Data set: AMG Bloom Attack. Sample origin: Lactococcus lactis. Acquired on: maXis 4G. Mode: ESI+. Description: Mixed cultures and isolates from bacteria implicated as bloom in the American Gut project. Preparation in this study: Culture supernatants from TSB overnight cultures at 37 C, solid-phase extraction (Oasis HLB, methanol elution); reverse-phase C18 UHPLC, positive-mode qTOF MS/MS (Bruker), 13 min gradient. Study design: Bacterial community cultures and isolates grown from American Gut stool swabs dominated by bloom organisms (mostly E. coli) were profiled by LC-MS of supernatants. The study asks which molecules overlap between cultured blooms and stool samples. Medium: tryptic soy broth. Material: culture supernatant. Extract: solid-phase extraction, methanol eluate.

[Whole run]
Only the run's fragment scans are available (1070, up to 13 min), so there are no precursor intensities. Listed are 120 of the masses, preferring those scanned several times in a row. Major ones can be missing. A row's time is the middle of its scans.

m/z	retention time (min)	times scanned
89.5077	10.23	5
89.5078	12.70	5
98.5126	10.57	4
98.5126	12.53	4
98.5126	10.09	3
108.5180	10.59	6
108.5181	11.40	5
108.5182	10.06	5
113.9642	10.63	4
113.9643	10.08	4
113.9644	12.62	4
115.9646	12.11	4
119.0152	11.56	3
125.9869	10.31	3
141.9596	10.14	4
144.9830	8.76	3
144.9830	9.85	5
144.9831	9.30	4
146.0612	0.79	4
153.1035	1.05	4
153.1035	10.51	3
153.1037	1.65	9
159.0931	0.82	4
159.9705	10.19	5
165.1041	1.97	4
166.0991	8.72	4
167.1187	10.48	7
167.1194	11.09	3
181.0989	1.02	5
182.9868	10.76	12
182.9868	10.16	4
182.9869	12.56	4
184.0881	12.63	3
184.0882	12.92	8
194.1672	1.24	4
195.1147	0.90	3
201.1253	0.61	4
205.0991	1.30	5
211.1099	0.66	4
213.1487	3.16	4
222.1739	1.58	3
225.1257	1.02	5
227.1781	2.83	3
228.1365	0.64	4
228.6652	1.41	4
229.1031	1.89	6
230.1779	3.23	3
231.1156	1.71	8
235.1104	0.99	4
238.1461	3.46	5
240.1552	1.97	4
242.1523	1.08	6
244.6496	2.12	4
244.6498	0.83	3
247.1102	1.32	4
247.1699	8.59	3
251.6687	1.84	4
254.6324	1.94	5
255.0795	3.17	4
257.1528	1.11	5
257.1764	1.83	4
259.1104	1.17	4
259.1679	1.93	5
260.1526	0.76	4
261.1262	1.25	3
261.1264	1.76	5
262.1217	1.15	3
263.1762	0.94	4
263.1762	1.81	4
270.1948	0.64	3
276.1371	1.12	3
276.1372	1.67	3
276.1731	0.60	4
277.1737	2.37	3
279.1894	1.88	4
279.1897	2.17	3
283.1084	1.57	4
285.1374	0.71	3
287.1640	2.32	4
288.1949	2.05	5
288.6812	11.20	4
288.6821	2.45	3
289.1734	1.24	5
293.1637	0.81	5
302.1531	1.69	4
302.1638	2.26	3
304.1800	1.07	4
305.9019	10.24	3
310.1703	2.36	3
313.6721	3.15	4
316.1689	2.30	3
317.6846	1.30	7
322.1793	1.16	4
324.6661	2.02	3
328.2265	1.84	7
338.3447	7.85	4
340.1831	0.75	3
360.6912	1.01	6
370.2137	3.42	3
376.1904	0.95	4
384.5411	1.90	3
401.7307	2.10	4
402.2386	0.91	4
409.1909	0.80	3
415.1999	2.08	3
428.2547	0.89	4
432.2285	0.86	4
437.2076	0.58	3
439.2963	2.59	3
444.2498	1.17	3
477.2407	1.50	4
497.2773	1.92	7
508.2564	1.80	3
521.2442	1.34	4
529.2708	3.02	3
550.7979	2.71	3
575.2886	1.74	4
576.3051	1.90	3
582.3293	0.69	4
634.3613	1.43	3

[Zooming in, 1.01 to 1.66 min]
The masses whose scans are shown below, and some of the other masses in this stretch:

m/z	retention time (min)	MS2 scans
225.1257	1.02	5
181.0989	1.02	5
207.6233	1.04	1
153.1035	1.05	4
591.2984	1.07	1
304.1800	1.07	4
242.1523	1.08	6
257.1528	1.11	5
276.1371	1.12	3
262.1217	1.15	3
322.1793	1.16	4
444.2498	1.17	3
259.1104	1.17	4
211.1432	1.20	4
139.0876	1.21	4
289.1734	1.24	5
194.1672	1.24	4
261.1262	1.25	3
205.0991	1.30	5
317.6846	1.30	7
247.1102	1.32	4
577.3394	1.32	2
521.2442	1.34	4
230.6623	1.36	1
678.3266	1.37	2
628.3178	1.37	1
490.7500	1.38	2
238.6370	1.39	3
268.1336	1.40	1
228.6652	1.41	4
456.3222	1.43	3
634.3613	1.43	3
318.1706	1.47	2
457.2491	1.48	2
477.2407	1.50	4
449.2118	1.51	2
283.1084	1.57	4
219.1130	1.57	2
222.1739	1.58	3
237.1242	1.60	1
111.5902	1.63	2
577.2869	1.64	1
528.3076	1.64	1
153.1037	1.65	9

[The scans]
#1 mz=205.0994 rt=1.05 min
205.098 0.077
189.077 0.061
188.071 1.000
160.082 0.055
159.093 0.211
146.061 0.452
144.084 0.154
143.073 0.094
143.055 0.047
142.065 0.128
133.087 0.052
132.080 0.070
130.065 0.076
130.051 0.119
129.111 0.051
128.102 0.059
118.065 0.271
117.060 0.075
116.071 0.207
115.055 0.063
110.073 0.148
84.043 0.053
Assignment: Tentatively Tryptophan, NC(Cc1c[nH]c2ccccc12)C(=O)O (C11H12N2O2, [M+H]+). A better scan would help confirm this. Confidence 0.69.
Chance of each structure for C11H12N2O2 [M+H]+:
Tryptophan, NC(Cc1c[nH]c2ccccc12)C(=O)O (69%)
other (31%)
Assigned peaks:
205.098 C11H13N2O2+ precursor
188.071 C11H10NO2+ (loss of NH3)
146.061 C9H8NO+ (loss of C2H5NO)
142.065 C10H8N+ (loss of CH5NO2)
132.080 C9H10N+ (loss of C2H3NO2)
130.065 C9H8N+ (loss of C2H5NO2)
118.065 C8H8N+ (loss of C3H5NO2)
116.071 C5H10NO2+ (loss of C6H3N)
115.055 C9H7+ (loss of C2H6N2O2)
84.043 C4H6NO+ (loss of C7H7NO)

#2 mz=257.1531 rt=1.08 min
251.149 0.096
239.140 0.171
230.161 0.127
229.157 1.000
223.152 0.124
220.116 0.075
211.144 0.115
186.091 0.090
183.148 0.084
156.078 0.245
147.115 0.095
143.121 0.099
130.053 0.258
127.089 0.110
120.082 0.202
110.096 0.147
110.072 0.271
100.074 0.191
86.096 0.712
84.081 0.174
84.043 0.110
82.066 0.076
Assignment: Ion formula probably C12H21N2O4+. Confidence 0.58.
Assigned peaks:
239.140 C12H19N2O3+ (loss of H2O)
211.144 C11H19N2O2+ (loss of CH2O2)
186.091 C12H12NO+
183.148 C10H19N2O+ (loss of C2H2O3)
147.115 C11H15+ (loss of CH6N2O4)
110.096 C7H12N+ (loss of C5H9NO4)
100.074 C5H10NO+ (loss of C7H11NO3)
86.096 C5H12N+ (loss of C7H9NO4)
84.081 C5H10N+ (loss of C7H11NO4)
84.043 C4H6NO+ (loss of C8H15NO3)
82.066 C5H8N+ (loss of C7H13NO4)

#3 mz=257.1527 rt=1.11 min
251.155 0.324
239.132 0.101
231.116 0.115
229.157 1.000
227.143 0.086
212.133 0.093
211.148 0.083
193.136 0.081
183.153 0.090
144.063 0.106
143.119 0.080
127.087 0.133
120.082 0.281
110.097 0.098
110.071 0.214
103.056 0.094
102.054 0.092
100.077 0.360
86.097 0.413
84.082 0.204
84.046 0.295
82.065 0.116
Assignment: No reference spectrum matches. Formula: undetermined. Losses from the precursor: CO to 229.157. Small ions: 143.119 C7H15N2O+, 110.097 C7H12N+, 100.077 C5H10NO+, 86.097 C5H12N+, 84.082 C5H10N+, 84.046 C4H6NO+, 82.065 C5H8N+.

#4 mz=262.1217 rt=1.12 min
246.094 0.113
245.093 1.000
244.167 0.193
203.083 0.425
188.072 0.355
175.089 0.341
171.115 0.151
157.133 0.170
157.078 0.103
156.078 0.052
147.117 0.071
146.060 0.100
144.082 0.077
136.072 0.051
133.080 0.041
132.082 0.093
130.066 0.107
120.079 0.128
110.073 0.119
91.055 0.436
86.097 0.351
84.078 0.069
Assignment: Ion C13H16N3O3+, likely [M+H]+ of C13H15N3O3; structure open. Confidence 0.82.
Chance of each structure for C13H15N3O3 [M+H]+:
2-[(2S,5S)-5-benzyl-3,6-dioxopiperazin-2-yl]acetamide, NC(=O)CC1NC(=O)C(Cc2ccccc2)NC1=O (in silico) (21%)
other (79%)
Assigned peaks:
245.093 C13H13N2O3+ (loss of NH3)
203.083 C11H11N2O2+ (loss of C2H5NO)
188.072 C11H10NO2+ (loss of C2H6N2O)
147.117 C11H15+ (loss of C2HN3O3)
146.060 C9H8NO+ (loss of C4H8N2O2)
144.082 C10H10N+ (loss of C3H6N2O3)
136.072 C3H10N3O3+ (loss of C10H6)
132.082 C9H10N+ (loss of C4H6N2O3)
130.066 C9H8N+ (loss of C4H8N2O3)
120.079 C8H10N+ (loss of C5H6N2O3)
91.055 C7H7+ (loss of C6H9N3O3)
86.097 C5H12N+ (loss of C8H4N2O3)

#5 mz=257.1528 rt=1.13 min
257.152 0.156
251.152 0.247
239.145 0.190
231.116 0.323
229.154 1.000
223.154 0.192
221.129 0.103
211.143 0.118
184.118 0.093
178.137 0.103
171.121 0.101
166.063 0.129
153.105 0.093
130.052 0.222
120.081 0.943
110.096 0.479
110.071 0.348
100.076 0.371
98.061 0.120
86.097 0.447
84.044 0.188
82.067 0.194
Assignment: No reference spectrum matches. Formula: undetermined. Small ions: 120.081 C8H10N+, 110.096 C7H12N+, 98.061 C5H8NO+, 86.097 C5H12N+.

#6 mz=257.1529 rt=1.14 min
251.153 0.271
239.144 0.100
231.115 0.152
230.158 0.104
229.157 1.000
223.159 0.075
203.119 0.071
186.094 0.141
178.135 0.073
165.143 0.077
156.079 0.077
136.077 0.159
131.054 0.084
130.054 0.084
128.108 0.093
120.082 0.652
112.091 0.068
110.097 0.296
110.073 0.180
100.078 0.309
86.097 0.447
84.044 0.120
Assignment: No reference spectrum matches. Formula: undetermined. Losses from the precursor: CO to 229.157. Small ions: 110.097 C7H12N+, 86.097 C5H12N+.

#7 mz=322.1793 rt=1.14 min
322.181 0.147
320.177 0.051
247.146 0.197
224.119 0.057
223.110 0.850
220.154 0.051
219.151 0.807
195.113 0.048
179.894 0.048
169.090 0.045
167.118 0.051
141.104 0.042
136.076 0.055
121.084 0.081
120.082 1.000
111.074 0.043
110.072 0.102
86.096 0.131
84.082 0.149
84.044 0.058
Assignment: [M+H]+ of C16H23N3O4; probably Val-Phe-Gly, CC(C)C(N)C(=O)NC(Cc1ccccc1)C(=O)NCC(=O)O or a near isomer. Confidence 0.75.
Assigned peaks:
247.146 C14H19N2O2+ (loss of C2H5NO2)
224.119 C14H14N3+
195.113 C10H15N2O2+ (loss of C6H9NO2)
167.118 C9H15N2O+ (loss of C7H9NO3)
141.104 C7H13N2O+ (loss of C9H11NO3)
136.076 C8H10NO+ (loss of C8H14N2O3)
120.082 C8H10N+
110.072 C5H8N3+
86.096 C5H12N+
84.082 C5H10N+
84.044 C4H6NO+

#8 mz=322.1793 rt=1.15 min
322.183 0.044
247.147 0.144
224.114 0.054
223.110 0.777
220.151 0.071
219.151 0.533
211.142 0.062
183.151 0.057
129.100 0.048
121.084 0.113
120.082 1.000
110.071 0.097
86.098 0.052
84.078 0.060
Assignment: [M+H]+ of C16H23N3O4; probably Val-Phe-Gly, CC(C)C(N)C(=O)NC(Cc1ccccc1)C(=O)NCC(=O)O or a near isomer. Confidence 0.76.
Assigned peaks:
211.142 C11H19N2O2+ (loss of C5H5NO2)
120.082 C8H10N+
110.071 C5H8N3+
86.098 C5H12N+

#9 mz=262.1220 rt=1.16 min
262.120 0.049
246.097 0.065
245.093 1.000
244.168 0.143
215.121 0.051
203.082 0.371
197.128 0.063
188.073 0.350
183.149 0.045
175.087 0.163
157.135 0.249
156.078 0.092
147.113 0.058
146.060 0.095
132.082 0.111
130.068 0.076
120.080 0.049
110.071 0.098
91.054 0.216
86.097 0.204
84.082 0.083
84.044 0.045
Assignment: Ion C13H16N3O3+, likely [M+H]+ of C13H15N3O3; structure open. Confidence 0.82.
Chance of each structure for C13H15N3O3 [M+H]+:
2-[(2S,5S)-5-benzyl-3,6-dioxopiperazin-2-yl]acetamide, NC(=O)CC1NC(=O)C(Cc2ccccc2)NC1=O (in silico) (21%)
other (79%)
Assigned peaks:
262.120 C13H16N3O3+ precursor
245.093 C13H13N2O3+ (loss of NH3)
203.082 C11H11N2O2+ (loss of C2H5NO)
175.087 C10H11N2O+ (loss of C3H5NO2)
146.060 C9H8NO+ (loss of C4H8N2O2)
120.080 C8H10N+ (loss of C5H6N2O3)
110.071 C5H8N3+ (loss of C8H8O3)
91.054 C7H7+ (loss of C6H9N3O3)
86.097 C5H12N+ (loss of C8H4N2O3)
84.082 C5H10N+ (loss of C8H6N2O3)
84.044 C4H6NO+ (loss of C9H10N2O2)

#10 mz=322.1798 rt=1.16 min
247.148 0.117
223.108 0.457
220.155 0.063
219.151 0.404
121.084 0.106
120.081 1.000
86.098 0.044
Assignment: [M+H]+ of C16H23N3O4; probably Val-Phe-Gly, CC(C)C(N)C(=O)NC(Cc1ccccc1)C(=O)NCC(=O)O or a near isomer. Confidence 0.77. Class: Polypeptides.
Assigned peaks:
223.108 C11H15N2O3+ (loss of C5H9NO)
219.151 C13H19N2O+ (loss of C3H5NO3)
120.081 C8H10N+
86.098 C5H12N+

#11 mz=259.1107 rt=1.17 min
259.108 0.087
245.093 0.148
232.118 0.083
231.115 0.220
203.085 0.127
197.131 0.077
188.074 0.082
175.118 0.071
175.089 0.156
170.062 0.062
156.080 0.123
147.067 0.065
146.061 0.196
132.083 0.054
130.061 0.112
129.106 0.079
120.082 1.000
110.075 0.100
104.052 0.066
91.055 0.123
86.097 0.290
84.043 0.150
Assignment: Ion formula probably C14H15N2O3+. A better scan would help confirm this.

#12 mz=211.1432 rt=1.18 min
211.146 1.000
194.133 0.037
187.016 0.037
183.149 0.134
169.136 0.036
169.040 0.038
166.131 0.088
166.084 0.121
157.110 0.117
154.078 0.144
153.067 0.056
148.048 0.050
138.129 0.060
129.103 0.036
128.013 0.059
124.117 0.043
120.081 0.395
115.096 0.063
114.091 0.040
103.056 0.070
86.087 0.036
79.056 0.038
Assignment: Tentatively Cyclo(proline-leucine), CC(C)CC1NC(=O)C2CCCN2C1=O or a related isomer (C11H18N2O2, [M+H]+). A better scan would help confirm this. Confidence 0.53.
Assigned peaks:
211.146 C11H19N2O2+ precursor
183.149 C10H19N2O+ (loss of CO)
138.129 C9H16N+ (loss of C2H3NO2)
129.103 C6H13N2O+ (loss of C5H6O)
120.081 C8H10N+ (loss of C3H9NO2)
114.091 C6H12NO+ (loss of C5H7NO)

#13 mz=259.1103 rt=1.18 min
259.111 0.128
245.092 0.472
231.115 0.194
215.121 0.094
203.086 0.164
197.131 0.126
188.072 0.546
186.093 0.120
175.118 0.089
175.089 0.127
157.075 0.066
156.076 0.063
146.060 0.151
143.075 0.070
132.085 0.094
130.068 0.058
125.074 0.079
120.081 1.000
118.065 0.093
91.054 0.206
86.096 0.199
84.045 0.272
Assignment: Ion formula probably C14H15N2O3+. A better scan would help confirm this. Confidence 0.56.
Assigned peaks:
245.092 C13H13N2O3+ (loss of CH2)
231.115 C13H15N2O2+ (loss of CO)
188.072 C11H10NO2+ (loss of C3H5NO)
157.075 C10H9N2+ (loss of C4H6O3)
146.060 C9H8NO+ (loss of C5H7NO2)
120.081 C8H10N+ (loss of C6H5NO3)
118.065 C8H8N+ (loss of C6H7NO3)
91.054 C7H7+ (loss of C7H8N2O3)
84.045 C4H6NO+ (loss of C10H9NO2)

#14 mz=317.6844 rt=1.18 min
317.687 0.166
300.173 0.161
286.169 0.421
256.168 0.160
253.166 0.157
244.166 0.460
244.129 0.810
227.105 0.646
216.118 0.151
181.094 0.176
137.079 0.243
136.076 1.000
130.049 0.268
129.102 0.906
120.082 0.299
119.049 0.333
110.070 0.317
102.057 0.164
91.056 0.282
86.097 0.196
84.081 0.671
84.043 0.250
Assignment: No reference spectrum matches. Formula: undetermined. Small ions: 86.097 C5H12N+, 84.081 C5H10N+.

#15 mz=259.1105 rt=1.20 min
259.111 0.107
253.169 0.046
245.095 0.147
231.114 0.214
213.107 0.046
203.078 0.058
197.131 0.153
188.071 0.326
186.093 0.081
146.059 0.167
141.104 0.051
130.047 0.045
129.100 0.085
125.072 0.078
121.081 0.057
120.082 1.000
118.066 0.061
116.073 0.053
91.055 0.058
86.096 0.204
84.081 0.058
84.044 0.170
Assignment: Ion formula probably C14H15N2O3+. A better scan would help confirm this. Confidence 0.60.
Assigned peaks:
231.114 C13H15N2O2+ (loss of CO)
188.071 C11H10NO2+ (loss of C3H5NO)
146.059 C9H8NO+ (loss of C5H7NO2)
125.072 C6H9N2O+ (loss of C8H6O2)
120.082 C8H10N+ (loss of C6H5NO3)
118.066 C8H8N+ (loss of C6H7NO3)
91.055 C7H7+ (loss of C7H8N2O3)
84.081 C5H10N+ (loss of C9H5NO3)
84.044 C4H6NO+ (loss of C10H9NO2)

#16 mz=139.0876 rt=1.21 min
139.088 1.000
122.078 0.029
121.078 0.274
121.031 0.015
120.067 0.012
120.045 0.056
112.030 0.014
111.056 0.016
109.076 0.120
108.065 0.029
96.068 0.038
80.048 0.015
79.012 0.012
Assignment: Composition C7H11N2O+; not identified further. A better scan would help confirm this.

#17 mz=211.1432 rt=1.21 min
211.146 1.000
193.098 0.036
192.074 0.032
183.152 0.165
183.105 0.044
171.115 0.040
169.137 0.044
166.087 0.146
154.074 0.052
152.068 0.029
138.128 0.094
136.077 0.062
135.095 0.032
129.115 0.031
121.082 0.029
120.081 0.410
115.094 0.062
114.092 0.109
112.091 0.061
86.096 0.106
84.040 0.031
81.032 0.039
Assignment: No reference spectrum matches. Formula: undetermined. Losses from the precursor: C3H9NO2 to 120.081. Small ions: 138.128 C9H16N+, 114.092 C6H12NO+, 86.096 C5H12N+.

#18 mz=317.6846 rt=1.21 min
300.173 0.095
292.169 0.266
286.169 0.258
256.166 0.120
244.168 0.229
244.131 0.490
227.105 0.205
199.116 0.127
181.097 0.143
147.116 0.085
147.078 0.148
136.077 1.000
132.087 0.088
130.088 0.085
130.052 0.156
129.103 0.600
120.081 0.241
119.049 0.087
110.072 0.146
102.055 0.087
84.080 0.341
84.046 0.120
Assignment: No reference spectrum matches. Formula: undetermined. Small ions: 102.055 C4H8NO2+, 84.080 C5H10N+, 84.046 C4H6NO+.

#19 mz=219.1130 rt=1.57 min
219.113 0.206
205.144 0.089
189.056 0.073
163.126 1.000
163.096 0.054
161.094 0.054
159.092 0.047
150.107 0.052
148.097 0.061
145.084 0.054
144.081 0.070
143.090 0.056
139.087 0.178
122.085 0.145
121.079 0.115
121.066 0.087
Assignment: Ion formula probably C12H15N2O2+. A better scan would help confirm this. Some main peaks are unassigned, so the spectrum may be mixed.

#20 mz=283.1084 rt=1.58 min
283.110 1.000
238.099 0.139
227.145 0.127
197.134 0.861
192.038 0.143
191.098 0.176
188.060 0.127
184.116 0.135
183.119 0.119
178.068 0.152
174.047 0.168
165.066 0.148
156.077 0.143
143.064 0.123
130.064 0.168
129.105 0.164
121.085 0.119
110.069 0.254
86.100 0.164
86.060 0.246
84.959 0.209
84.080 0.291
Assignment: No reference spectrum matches. Formula: undetermined. Small ions: 86.060 C4H8NO+, 84.080 C5H10N+.

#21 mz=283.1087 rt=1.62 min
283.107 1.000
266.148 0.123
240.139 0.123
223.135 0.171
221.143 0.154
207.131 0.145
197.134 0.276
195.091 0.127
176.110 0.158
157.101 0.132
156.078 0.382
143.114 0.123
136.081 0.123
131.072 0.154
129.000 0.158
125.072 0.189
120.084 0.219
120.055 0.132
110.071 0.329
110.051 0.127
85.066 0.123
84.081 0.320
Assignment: Ion formula probably C14H16N2NaO3+. Another ion of the same compound would help confirm this.

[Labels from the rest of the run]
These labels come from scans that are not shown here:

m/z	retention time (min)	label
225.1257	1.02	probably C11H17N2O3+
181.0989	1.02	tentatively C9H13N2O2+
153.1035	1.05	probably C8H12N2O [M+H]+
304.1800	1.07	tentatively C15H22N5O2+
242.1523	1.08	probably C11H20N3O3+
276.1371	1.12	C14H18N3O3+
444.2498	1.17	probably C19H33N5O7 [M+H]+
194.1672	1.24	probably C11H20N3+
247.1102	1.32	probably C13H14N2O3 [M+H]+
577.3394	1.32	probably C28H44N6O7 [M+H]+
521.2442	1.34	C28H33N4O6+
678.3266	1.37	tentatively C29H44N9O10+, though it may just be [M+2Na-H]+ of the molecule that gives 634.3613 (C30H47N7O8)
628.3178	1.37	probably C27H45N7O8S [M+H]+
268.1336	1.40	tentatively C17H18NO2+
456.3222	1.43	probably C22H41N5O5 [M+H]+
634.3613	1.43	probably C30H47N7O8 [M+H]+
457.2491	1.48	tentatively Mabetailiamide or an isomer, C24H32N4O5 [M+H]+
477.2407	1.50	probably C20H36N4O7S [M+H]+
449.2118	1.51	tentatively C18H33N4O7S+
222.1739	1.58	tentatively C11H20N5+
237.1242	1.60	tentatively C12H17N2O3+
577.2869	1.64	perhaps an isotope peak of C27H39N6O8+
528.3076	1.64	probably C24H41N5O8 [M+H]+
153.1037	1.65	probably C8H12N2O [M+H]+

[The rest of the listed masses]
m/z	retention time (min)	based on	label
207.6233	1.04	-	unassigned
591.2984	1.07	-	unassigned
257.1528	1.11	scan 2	tentatively C12H21N2O4+
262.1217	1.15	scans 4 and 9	probably C13H15N3O3 [M+H]+
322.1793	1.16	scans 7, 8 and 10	likely Val-Phe-Gly or an isomer, C16H23N3O4 [M+H]+
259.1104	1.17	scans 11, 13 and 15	tentatively C14H15N2O3+
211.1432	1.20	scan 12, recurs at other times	tentatively Cyclo(proline-leucine) or an isomer, C11H18N2O2 [M+H]+ (perhaps background, or a peak's tail)
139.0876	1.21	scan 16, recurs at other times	probably C7H11N2O+ (perhaps background, or a peak's tail)
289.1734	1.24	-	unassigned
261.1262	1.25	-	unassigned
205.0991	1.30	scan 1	tentatively Tryptophan, C11H12N2O2 [M+H]+
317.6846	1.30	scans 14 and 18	unassigned
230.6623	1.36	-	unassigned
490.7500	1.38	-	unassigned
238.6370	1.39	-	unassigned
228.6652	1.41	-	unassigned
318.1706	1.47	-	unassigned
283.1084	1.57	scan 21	tentatively C14H16N2NaO3+
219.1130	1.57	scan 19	tentatively C12H15N2O2+ (the spectrum may be mixed)
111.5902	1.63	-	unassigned